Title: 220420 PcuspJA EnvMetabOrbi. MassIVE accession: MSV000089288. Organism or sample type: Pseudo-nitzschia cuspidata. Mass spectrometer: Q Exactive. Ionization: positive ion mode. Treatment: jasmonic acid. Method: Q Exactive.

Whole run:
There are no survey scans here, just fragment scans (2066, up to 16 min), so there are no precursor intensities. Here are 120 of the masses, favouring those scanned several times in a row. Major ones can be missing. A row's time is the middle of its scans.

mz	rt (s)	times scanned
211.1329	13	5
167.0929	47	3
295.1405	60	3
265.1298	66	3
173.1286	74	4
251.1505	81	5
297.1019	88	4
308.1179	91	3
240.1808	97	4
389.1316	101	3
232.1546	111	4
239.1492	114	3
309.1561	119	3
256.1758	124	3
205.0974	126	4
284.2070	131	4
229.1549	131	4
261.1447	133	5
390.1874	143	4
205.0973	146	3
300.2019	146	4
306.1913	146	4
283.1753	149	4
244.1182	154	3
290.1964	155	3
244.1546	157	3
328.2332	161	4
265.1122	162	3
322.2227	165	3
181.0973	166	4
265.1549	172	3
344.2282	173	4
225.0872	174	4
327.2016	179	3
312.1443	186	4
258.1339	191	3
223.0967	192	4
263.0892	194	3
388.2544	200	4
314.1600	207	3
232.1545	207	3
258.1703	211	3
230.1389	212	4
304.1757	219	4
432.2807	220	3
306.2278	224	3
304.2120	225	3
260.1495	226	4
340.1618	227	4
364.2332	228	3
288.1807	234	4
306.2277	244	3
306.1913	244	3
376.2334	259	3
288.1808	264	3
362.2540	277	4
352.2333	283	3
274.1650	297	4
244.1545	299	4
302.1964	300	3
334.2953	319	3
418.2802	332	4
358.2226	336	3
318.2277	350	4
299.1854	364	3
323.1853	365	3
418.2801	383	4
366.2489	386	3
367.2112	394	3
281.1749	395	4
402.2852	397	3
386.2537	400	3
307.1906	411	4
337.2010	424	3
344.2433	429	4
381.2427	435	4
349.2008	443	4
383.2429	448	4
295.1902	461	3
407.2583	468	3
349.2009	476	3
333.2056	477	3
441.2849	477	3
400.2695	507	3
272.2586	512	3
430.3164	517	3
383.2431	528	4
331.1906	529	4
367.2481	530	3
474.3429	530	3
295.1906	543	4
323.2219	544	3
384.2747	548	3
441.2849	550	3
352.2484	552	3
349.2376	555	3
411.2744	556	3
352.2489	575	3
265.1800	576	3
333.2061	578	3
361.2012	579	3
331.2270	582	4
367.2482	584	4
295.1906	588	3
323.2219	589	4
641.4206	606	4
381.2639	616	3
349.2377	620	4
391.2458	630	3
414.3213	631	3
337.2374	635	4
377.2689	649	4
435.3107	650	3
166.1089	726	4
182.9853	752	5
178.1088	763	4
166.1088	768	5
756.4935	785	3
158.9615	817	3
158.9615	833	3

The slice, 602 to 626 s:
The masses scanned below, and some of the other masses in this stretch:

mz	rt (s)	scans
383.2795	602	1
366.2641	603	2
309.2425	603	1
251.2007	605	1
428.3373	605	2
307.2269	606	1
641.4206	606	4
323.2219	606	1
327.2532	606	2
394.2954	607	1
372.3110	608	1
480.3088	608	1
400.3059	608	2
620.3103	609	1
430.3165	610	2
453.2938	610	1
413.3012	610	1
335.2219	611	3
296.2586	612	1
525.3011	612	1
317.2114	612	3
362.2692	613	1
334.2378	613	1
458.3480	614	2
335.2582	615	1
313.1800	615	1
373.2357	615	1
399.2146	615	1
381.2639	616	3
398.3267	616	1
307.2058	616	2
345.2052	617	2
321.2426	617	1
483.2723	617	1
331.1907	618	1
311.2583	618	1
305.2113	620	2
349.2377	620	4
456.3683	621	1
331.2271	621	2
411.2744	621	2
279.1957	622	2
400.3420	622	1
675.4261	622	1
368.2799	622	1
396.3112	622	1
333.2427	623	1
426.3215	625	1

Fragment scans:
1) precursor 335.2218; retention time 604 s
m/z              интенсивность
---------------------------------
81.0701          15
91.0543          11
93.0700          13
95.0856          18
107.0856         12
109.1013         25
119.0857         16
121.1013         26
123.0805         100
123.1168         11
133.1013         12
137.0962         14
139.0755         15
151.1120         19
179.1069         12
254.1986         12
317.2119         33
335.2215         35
Ion formula C20H31O4+; adduct and structure open. (p = 0.98).
Fragment ions:
335.2215 C20H31O4+ precursor
317.2119 C20H29O3+ (loss of H2O)
179.1069 C11H15O2+
151.1120 C10H15O+
139.0755 C8H11O2+
123.1168 C9H15+
119.0857 C9H11+
109.1013 C8H13+
107.0856 C8H11+
95.0856 C7H11+
93.0700 C7H9+
91.0543 C7H7+
81.0701 C6H9+

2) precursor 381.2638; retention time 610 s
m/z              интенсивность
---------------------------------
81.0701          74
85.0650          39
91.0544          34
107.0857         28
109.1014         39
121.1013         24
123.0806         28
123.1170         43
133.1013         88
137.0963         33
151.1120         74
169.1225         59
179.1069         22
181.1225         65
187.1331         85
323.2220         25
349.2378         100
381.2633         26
Ion formula C22H37O5+; adduct and structure open. (p = 1.00).
Fragment ions:
381.2633 C22H37O5+ precursor
349.2378 C21H33O4+ (loss of CH4O)
323.2220 C19H31O4+ (loss of C3H6O)
187.1331 C10H19O3+
181.1225 C11H17O2+
179.1069 C11H15O2+
169.1225 C10H17O2+
151.1120 C10H15O+
123.1170 C9H15+
109.1014 C8H13+
107.0857 C8H11+
91.0544 C7H7+
85.0650 C5H9O+
81.0701 C6H9+

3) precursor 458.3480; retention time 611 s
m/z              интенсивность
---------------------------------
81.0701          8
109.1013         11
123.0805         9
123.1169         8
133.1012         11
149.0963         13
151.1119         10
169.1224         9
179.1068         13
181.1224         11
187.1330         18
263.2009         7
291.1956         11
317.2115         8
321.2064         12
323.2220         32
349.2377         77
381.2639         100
Fragments with one fitting formula: 169.1224 C10H17O2+, 151.1119 C10H15O+, 149.0963 C10H13O+, 123.1169 C9H15+, 109.1013 C8H13+, 81.0701 C6H9+. Candidate ion formulas, none certain: C25H48NO6+, score 0.15.

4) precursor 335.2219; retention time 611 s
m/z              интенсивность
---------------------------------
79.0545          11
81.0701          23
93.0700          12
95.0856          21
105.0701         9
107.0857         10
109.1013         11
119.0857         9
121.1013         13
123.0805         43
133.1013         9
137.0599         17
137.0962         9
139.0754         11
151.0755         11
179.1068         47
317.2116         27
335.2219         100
Ion formula C20H31O4+; adduct and structure open. (p = 0.99).
Fragment ions:
335.2219 C20H31O4+ precursor
317.2116 C20H29O3+ (loss of H2O)
179.1068 C11H15O2+
151.0755 C9H11O2+
139.0754 C8H11O2+
137.0599 C8H9O2+
119.0857 C9H11+
109.1013 C8H13+
107.0857 C8H11+
105.0701 C8H9+
95.0856 C7H11+
93.0700 C7H9+
81.0701 C6H9+
79.0545 C6H7+

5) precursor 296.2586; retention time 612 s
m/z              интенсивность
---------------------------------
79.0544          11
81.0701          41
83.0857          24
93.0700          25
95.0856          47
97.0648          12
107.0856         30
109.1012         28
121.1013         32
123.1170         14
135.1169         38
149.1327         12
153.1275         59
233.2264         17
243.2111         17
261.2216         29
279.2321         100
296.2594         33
Ion formula C18H34NO2+; adduct and structure open. (p = 1.00).
Fragment ions:
296.2594 C18H34NO2+ precursor
279.2321 C18H31O2+ (loss of NH3)
261.2216 C18H29O+ (loss of H2O + NH3)
243.2111 C18H27+ (loss of 2 H2O + NH3)
233.2264 C17H29+ (loss of CH5NO2)
153.1275 C10H17O+
149.1327 C11H17+
135.1169 C10H15+
123.1170 C9H15+
109.1012 C8H13+
107.0856 C8H11+
97.0648 C6H9O+
95.0856 C7H11+
93.0700 C7H9+
83.0857 C6H11+
81.0701 C6H9+
79.0544 C6H7+

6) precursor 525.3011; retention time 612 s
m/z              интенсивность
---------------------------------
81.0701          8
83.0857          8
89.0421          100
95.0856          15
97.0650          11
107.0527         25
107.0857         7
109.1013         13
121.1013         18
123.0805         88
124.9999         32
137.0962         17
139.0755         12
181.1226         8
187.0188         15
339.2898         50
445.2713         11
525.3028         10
Fragments with one fitting formula: 139.0755 C8H11O2+, 109.1013 C8H13+, 107.0857 C8H11+, 97.0650 C6H9O+, 95.0856 C7H11+, 83.0857 C6H11+, 81.0701 C6H9+.

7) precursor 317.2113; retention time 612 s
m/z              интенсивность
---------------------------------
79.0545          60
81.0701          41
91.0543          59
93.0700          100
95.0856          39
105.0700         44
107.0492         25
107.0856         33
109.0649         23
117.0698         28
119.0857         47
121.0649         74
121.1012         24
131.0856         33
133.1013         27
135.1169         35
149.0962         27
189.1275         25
Ion formula C20H29O3+; adduct and structure open. (p = 1.00).
Fragment ions:
189.1275 C13H17O+
149.0962 C10H13O+
135.1169 C10H15+
131.0856 C10H11+
121.0649 C8H9O+
119.0857 C9H11+
117.0698 C9H9+
109.0649 C7H9O+
107.0856 C8H11+
107.0492 C7H7O+
105.0700 C8H9+
95.0856 C7H11+
93.0700 C7H9+
91.0543 C7H7+
81.0701 C6H9+
79.0545 C6H7+

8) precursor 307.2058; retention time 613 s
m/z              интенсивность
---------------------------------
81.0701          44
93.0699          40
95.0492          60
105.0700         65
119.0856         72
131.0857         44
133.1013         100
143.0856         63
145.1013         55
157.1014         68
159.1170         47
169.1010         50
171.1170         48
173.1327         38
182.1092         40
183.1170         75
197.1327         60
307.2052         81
Ion formula probably C22H27O+. (p = 0.81).
Fragment ions:
307.2052 C22H27O+ precursor
197.1327 C15H17+
183.1170 C14H15+
182.1092 C14H14+•
173.1327 C13H17+
171.1170 C13H15+
169.1010 C13H13+
157.1014 C12H13+
145.1013 C11H13+
143.0856 C11H11+
131.0857 C10H11+
119.0856 C9H11+
105.0700 C8H9+
95.0492 C6H7O+
93.0699 C7H9+
81.0701 C6H9+

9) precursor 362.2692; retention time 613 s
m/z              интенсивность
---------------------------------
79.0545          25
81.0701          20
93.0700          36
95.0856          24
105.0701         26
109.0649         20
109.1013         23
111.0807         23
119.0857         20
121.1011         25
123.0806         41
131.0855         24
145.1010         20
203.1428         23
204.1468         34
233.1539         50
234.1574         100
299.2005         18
Ion formula C22H36NO3+; adduct and structure open. (p = 0.99).
Fragment ions:
299.2005 C20H27O2+
233.1539 C15H21O2+
203.1428 C14H19O+
145.1010 C11H13+
131.0855 C10H11+
119.0857 C9H11+
111.0807 C7H11O+
109.1013 C8H13+
109.0649 C7H9O+
105.0701 C8H9+
95.0856 C7H11+
93.0700 C7H9+
81.0701 C6H9+
79.0545 C6H7+

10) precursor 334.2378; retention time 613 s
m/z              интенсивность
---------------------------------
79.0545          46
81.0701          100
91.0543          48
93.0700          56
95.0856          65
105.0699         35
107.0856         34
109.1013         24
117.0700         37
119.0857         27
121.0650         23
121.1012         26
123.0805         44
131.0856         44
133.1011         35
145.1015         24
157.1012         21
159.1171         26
Likely formula C20H28O3 ([M+NH4]+, ion C20H32NO3+). (p = 0.96).
Fragment ions:
157.1012 C12H13+
145.1015 C11H13+
131.0856 C10H11+
121.0650 C8H9O+
119.0857 C9H11+
117.0700 C9H9+
109.1013 C8H13+
107.0856 C8H11+
105.0699 C8H9+
95.0856 C7H11+
93.0700 C7H9+
91.0543 C7H7+
81.0701 C6H9+
79.0545 C6H7+

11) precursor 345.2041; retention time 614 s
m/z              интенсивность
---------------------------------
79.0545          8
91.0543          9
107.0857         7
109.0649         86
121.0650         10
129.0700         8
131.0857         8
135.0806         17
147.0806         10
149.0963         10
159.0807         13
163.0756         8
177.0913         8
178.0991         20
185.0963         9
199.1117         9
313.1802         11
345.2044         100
Ion formula probably C19H30NaO4+. Another ion of the same compound would help confirm this. (p = 0.64).
Fragment ions:
345.2044 C19H30NaO4+ precursor
185.0963 C13H13O+
178.0991 C11H14O2+•
177.0913 C11H13O2+
163.0756 C10H11O2+
159.0807 C11H11O+
149.0963 C10H13O+
147.0806 C10H11O+
135.0806 C9H11O+
131.0857 C10H11+
129.0700 C10H9+
121.0650 C8H9O+
109.0649 C7H9O+
107.0857 C8H11+
91.0543 C7H7+
79.0545 C6H7+

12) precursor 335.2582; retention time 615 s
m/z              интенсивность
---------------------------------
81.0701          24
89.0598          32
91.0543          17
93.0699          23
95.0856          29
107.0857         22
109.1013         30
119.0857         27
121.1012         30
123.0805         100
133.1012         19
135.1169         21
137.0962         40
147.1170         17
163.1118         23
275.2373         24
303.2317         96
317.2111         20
Ion formula C21H35O3+; adduct and structure open. (p = 1.00).
Fragment ions:
303.2317 C20H31O2+ (loss of CH4O)
275.2373 C19H31O+ (loss of C2H4O2)
163.1118 C11H15O+
147.1170 C11H15+
135.1169 C10H15+
119.0857 C9H11+
109.1013 C8H13+
107.0857 C8H11+
95.0856 C7H11+
93.0699 C7H9+
91.0543 C7H7+
81.0701 C6H9+

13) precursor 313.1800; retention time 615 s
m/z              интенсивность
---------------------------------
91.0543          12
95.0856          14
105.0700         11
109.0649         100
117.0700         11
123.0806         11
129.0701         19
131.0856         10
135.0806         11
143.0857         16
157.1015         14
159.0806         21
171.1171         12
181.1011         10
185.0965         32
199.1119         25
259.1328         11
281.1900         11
Ion formula C20H25O3+; adduct and structure open. (p = 1.00).
Fragment ions:
259.1328 C16H19O3+ (loss of C4H6)
199.1119 C14H15O+
185.0965 C13H13O+
181.1011 C14H13+
171.1171 C13H15+
159.0806 C11H11O+
157.1015 C12H13+
143.0857 C11H11+
135.0806 C9H11O+
131.0856 C10H11+
129.0701 C10H9+
117.0700 C9H9+
109.0649 C7H9O+
105.0700 C8H9+
95.0856 C7H11+
91.0543 C7H7+

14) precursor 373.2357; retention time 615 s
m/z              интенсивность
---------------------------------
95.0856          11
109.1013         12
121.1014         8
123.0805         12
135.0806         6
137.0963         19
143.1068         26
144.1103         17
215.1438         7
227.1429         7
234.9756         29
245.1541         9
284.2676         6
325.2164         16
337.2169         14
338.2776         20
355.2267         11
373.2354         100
Fragments with one fitting formula: 143.1068 C8H15O2+, 135.0806 C9H11O+, 109.1013 C8H13+, 95.0856 C7H11+.

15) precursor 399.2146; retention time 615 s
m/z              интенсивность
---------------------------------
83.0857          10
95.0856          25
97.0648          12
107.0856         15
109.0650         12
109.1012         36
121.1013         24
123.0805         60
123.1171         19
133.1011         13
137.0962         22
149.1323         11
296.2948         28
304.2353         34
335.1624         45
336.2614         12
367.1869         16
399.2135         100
Likely formula C22H32O5 ([M+Na]+, ion C22H32NaO5+). (p = 0.76).
Fragment ions:
399.2135 C22H32NaO5+ precursor
149.1323 C11H17+
123.1171 C9H15+
109.1012 C8H13+
109.0650 C7H9O+
107.0856 C8H11+
97.0648 C6H9O+
95.0856 C7H11+
83.0857 C6H11+

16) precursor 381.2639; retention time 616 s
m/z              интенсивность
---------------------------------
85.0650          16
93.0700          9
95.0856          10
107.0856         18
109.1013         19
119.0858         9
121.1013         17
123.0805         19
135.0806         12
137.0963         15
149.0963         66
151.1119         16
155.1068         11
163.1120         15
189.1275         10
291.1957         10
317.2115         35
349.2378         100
Ion formula C22H37O5+; adduct and structure open. (p = 1.00).
Fragment ions:
349.2378 C21H33O4+ (loss of CH4O)
317.2115 C20H29O3+
291.1957 C18H27O3+ (loss of C4H10O2)
189.1275 C13H17O+
163.1120 C11H15O+
155.1068 C9H15O2+
151.1119 C10H15O+
149.0963 C10H13O+
135.0806 C9H11O+
119.0858 C9H11+
109.1013 C8H13+
107.0856 C8H11+
95.0856 C7H11+
93.0700 C7H9+
85.0650 C5H9O+

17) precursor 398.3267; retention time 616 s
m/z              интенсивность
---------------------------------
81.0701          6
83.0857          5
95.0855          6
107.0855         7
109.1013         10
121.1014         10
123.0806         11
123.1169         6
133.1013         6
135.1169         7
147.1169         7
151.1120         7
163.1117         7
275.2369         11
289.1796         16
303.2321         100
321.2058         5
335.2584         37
Likely formula C23H40O4 ([M+NH4]+, ion C23H44NO4+). (p = 0.80).
Fragment ions:
335.2584 C21H35O3+
303.2321 C20H31O2+
163.1117 C11H15O+
151.1120 C10H15O+
147.1169 C11H15+
135.1169 C10H15+
123.1169 C9H15+
109.1013 C8H13+
107.0855 C8H11+
95.0855 C7H11+
83.0857 C6H11+
81.0701 C6H9+

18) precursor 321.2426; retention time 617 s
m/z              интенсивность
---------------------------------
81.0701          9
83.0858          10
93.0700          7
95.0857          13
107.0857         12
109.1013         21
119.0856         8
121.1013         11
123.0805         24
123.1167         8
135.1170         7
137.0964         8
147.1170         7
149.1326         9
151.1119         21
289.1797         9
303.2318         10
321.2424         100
Ion formula C20H33O3+; adduct and structure open. (p = 1.00).
Fragment ions:
321.2424 C20H33O3+ precursor
303.2318 C20H31O2+ (loss of H2O)
151.1119 C10H15O+
149.1326 C11H17+
147.1170 C11H15+
135.1170 C10H15+
123.1167 C9H15+
119.0856 C9H11+
109.1013 C8H13+
107.0857 C8H11+
95.0857 C7H11+
93.0700 C7H9+
83.0858 C6H11+
81.0701 C6H9+

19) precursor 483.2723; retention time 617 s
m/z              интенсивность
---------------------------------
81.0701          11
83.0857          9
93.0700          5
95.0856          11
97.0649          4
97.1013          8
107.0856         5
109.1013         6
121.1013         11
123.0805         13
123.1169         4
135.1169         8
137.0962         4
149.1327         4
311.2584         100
Likely formula C22H43O9P ([M+H]+, ion C22H44O9P+). (p = 0.93). Likely class: Glycerophospholipids.
Fragment ions:
311.2584 C19H35O3+
149.1327 C11H17+
135.1169 C10H15+
109.1013 C8H13+
107.0856 C8H11+
97.1013 C7H13+
95.0856 C7H11+
93.0700 C7H9+
83.0857 C6H11+
81.0701 C6H9+

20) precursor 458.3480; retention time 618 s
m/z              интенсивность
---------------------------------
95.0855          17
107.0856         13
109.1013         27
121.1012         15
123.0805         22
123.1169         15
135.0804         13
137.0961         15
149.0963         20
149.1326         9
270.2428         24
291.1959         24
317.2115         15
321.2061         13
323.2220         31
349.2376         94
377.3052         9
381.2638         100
Ion formula probably C25H48NO6+. Another ion of the same compound would help confirm this. (p = 0.83).
Fragment ions:
381.2638 C22H37O5+
377.3052 C24H41O3+
270.2428 C16H32NO2+
149.1326 C11H17+
149.0963 C10H13O+
135.0804 C9H11O+
123.1169 C9H15+
109.1013 C8H13+
107.0856 C8H11+
95.0855 C7H11+

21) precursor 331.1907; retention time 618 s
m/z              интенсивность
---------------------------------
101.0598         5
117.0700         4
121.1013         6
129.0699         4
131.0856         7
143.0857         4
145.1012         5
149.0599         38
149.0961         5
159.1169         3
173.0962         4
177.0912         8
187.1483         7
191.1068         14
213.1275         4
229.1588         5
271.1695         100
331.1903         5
Likely formula C20H26O4 ([M+H]+, ion C20H27O4+). (p = 0.75).
Fragment ions:
331.1903 C20H27O4+ precursor
271.1695 C18H23O2+ (loss of C2H4O2)
229.1588 C16H21O+
191.1068 C12H15O2+
187.1483 C14H19+
177.0912 C11H13O2+
149.0961 C10H13O+
149.0599 C9H9O2+
145.1012 C11H13+
143.0857 C11H11+
131.0856 C10H11+
101.0598 C5H9O2+

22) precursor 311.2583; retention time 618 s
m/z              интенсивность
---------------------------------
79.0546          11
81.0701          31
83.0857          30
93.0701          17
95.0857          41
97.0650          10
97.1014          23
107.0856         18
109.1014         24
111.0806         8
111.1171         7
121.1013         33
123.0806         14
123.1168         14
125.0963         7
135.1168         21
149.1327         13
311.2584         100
Ion formula C19H35O3+; adduct and structure open. (p = 1.00). Likely class: Glycerolipids.
Fragment ions:
311.2584 C19H35O3+ precursor
149.1327 C11H17+
135.1168 C10H15+
125.0963 C8H13O+
123.1168 C9H15+
111.1171 C8H15+
111.0806 C7H11O+
109.1014 C8H13+
107.0856 C8H11+
97.1014 C7H13+
97.0650 C6H9O+
95.0857 C7H11+
93.0701 C7H9+
83.0857 C6H11+
81.0701 C6H9+
79.0546 C6H7+

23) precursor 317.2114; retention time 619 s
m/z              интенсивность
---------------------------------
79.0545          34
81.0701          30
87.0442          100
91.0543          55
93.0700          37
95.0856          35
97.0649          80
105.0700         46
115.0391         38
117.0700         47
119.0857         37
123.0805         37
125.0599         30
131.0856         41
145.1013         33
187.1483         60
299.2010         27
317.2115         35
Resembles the [M+H]+ spectrum of nandrolone (CC12CCC3C4=C(CCC3C1CCC2O)CC(=O)CC4, m/z 275.2006); the precursor differs by +C2H2O. Formula C20H28O3, [M+H]+. Treat the relationship as a lead only.
Fragment ions:
317.2115 C20H29O3+ precursor
299.2010 C20H27O2+ (loss of H2O)
187.1483 C14H19+
145.1013 C11H13+
131.0856 C10H11+
125.0599 C7H9O2+
119.0857 C9H11+
117.0700 C9H9+
105.0700 C8H9+
97.0649 C6H9O+
95.0856 C7H11+
93.0700 C7H9+
91.0543 C7H7+
81.0701 C6H9+
79.0545 C6H7+

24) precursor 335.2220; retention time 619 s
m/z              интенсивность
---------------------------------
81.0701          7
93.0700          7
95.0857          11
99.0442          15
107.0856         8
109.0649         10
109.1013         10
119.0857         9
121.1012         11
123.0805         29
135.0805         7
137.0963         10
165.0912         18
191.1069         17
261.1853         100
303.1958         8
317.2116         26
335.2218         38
Likely formula C20H30O4 ([M+H]+, ion C20H31O4+). (p = 0.83).
Fragment ions:
335.2218 C20H31O4+ precursor
317.2116 C20H29O3+ (loss of H2O)
303.1958 C19H27O3+ (loss of CH4O)
261.1853 C17H25O2+ (loss of C3H6O2)
191.1069 C12H15O2+
165.0912 C10H13O2+
135.0805 C9H11O+
119.0857 C9H11+
109.1013 C8H13+
109.0649 C7H9O+
107.0856 C8H11+
99.0442 C5H7O2+
95.0857 C7H11+
93.0700 C7H9+
81.0701 C6H9+

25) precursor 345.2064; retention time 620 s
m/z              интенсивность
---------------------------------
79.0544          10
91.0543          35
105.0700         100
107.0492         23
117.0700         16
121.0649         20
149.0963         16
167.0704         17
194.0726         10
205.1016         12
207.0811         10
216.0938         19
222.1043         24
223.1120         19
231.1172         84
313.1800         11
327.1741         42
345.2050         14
Ion formula C21H29O4+; adduct and structure open. (p = 0.97).
Fragment ions:
345.2050 C21H29O4+ precursor
313.1800 C20H25O3+ (loss of CH4O)
231.1172 C18H15+
167.0704 C9H11O3+
149.0963 C10H13O+
121.0649 C8H9O+
117.0700 C9H9+
107.0492 C7H7O+
105.0700 C8H9+
91.0543 C7H7+
79.0544 C6H7+

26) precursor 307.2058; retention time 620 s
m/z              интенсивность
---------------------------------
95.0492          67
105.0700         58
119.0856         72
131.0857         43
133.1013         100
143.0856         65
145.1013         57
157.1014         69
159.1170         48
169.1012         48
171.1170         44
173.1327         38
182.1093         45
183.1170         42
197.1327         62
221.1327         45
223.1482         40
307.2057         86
Ion formula probably C22H27O+. (p = 0.81).
Fragment ions:
307.2057 C22H27O+ precursor
223.1482 C17H19+ (loss of C5H8O)
221.1327 C17H17+ (loss of C5H10O)
197.1327 C15H17+
183.1170 C14H15+
182.1093 C14H14+•
173.1327 C13H17+
171.1170 C13H15+
169.1012 C13H13+
157.1014 C12H13+
145.1013 C11H13+
143.0856 C11H11+
131.0857 C10H11+
119.0856 C9H11+
105.0700 C8H9+
95.0492 C6H7O+

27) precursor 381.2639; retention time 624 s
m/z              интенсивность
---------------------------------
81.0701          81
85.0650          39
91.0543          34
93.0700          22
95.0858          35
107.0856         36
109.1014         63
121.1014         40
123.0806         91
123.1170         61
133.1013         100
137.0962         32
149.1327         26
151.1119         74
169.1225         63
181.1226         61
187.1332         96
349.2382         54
Ion formula C22H37O5+; adduct and structure open. (p = 1.00).
Fragment ions:
349.2382 C21H33O4+ (loss of CH4O)
187.1332 C10H19O3+
181.1226 C11H17O2+
169.1225 C10H17O2+
151.1119 C10H15O+
149.1327 C11H17+
123.1170 C9H15+
109.1014 C8H13+
107.0856 C8H11+
95.0858 C7H11+
93.0700 C7H9+
91.0543 C7H7+
85.0650 C5H9O+
81.0701 C6H9+

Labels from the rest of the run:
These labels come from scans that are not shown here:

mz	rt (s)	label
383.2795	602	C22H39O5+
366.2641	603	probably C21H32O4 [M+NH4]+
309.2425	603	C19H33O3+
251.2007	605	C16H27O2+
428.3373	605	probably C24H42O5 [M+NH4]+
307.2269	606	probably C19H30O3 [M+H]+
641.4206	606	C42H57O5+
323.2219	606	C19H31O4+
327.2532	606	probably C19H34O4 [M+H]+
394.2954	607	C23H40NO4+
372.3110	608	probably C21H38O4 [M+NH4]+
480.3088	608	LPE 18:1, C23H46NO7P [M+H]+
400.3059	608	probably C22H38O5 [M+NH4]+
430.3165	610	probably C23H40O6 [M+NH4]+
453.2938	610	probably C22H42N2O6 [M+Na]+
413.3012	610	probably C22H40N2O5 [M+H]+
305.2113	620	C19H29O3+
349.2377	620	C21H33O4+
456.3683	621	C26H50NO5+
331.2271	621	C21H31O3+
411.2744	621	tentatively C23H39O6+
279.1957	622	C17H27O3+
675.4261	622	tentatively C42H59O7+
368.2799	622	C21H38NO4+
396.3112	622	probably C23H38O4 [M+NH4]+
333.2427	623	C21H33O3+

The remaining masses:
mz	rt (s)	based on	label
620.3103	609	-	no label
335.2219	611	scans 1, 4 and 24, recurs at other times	probably C20H30O4 [M+H]+ (perhaps background, or a peak's tail)
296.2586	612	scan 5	C18H34NO2+
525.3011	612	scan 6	no label
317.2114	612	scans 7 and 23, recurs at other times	probably C20H28O3 [M+H]+ (perhaps background, or a peak's tail)
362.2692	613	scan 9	C22H36NO3+
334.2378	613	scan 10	probably C20H28O3 [M+NH4]+
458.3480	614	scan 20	tentatively C25H48NO6+
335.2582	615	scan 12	C21H35O3+
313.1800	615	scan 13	C20H25O3+
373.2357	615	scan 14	no label
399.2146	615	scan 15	probably C22H32O5 [M+Na]+
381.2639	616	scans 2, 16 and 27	C22H37O5+
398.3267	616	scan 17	probably C23H40O4 [M+NH4]+
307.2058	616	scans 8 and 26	tentatively C22H27O+
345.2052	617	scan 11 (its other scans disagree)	tentatively C19H30NaO4+
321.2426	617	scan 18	C20H33O3+
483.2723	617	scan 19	probably C22H43O9P [M+H]+
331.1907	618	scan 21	probably C20H26O4 [M+H]+
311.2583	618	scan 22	C19H35O3+
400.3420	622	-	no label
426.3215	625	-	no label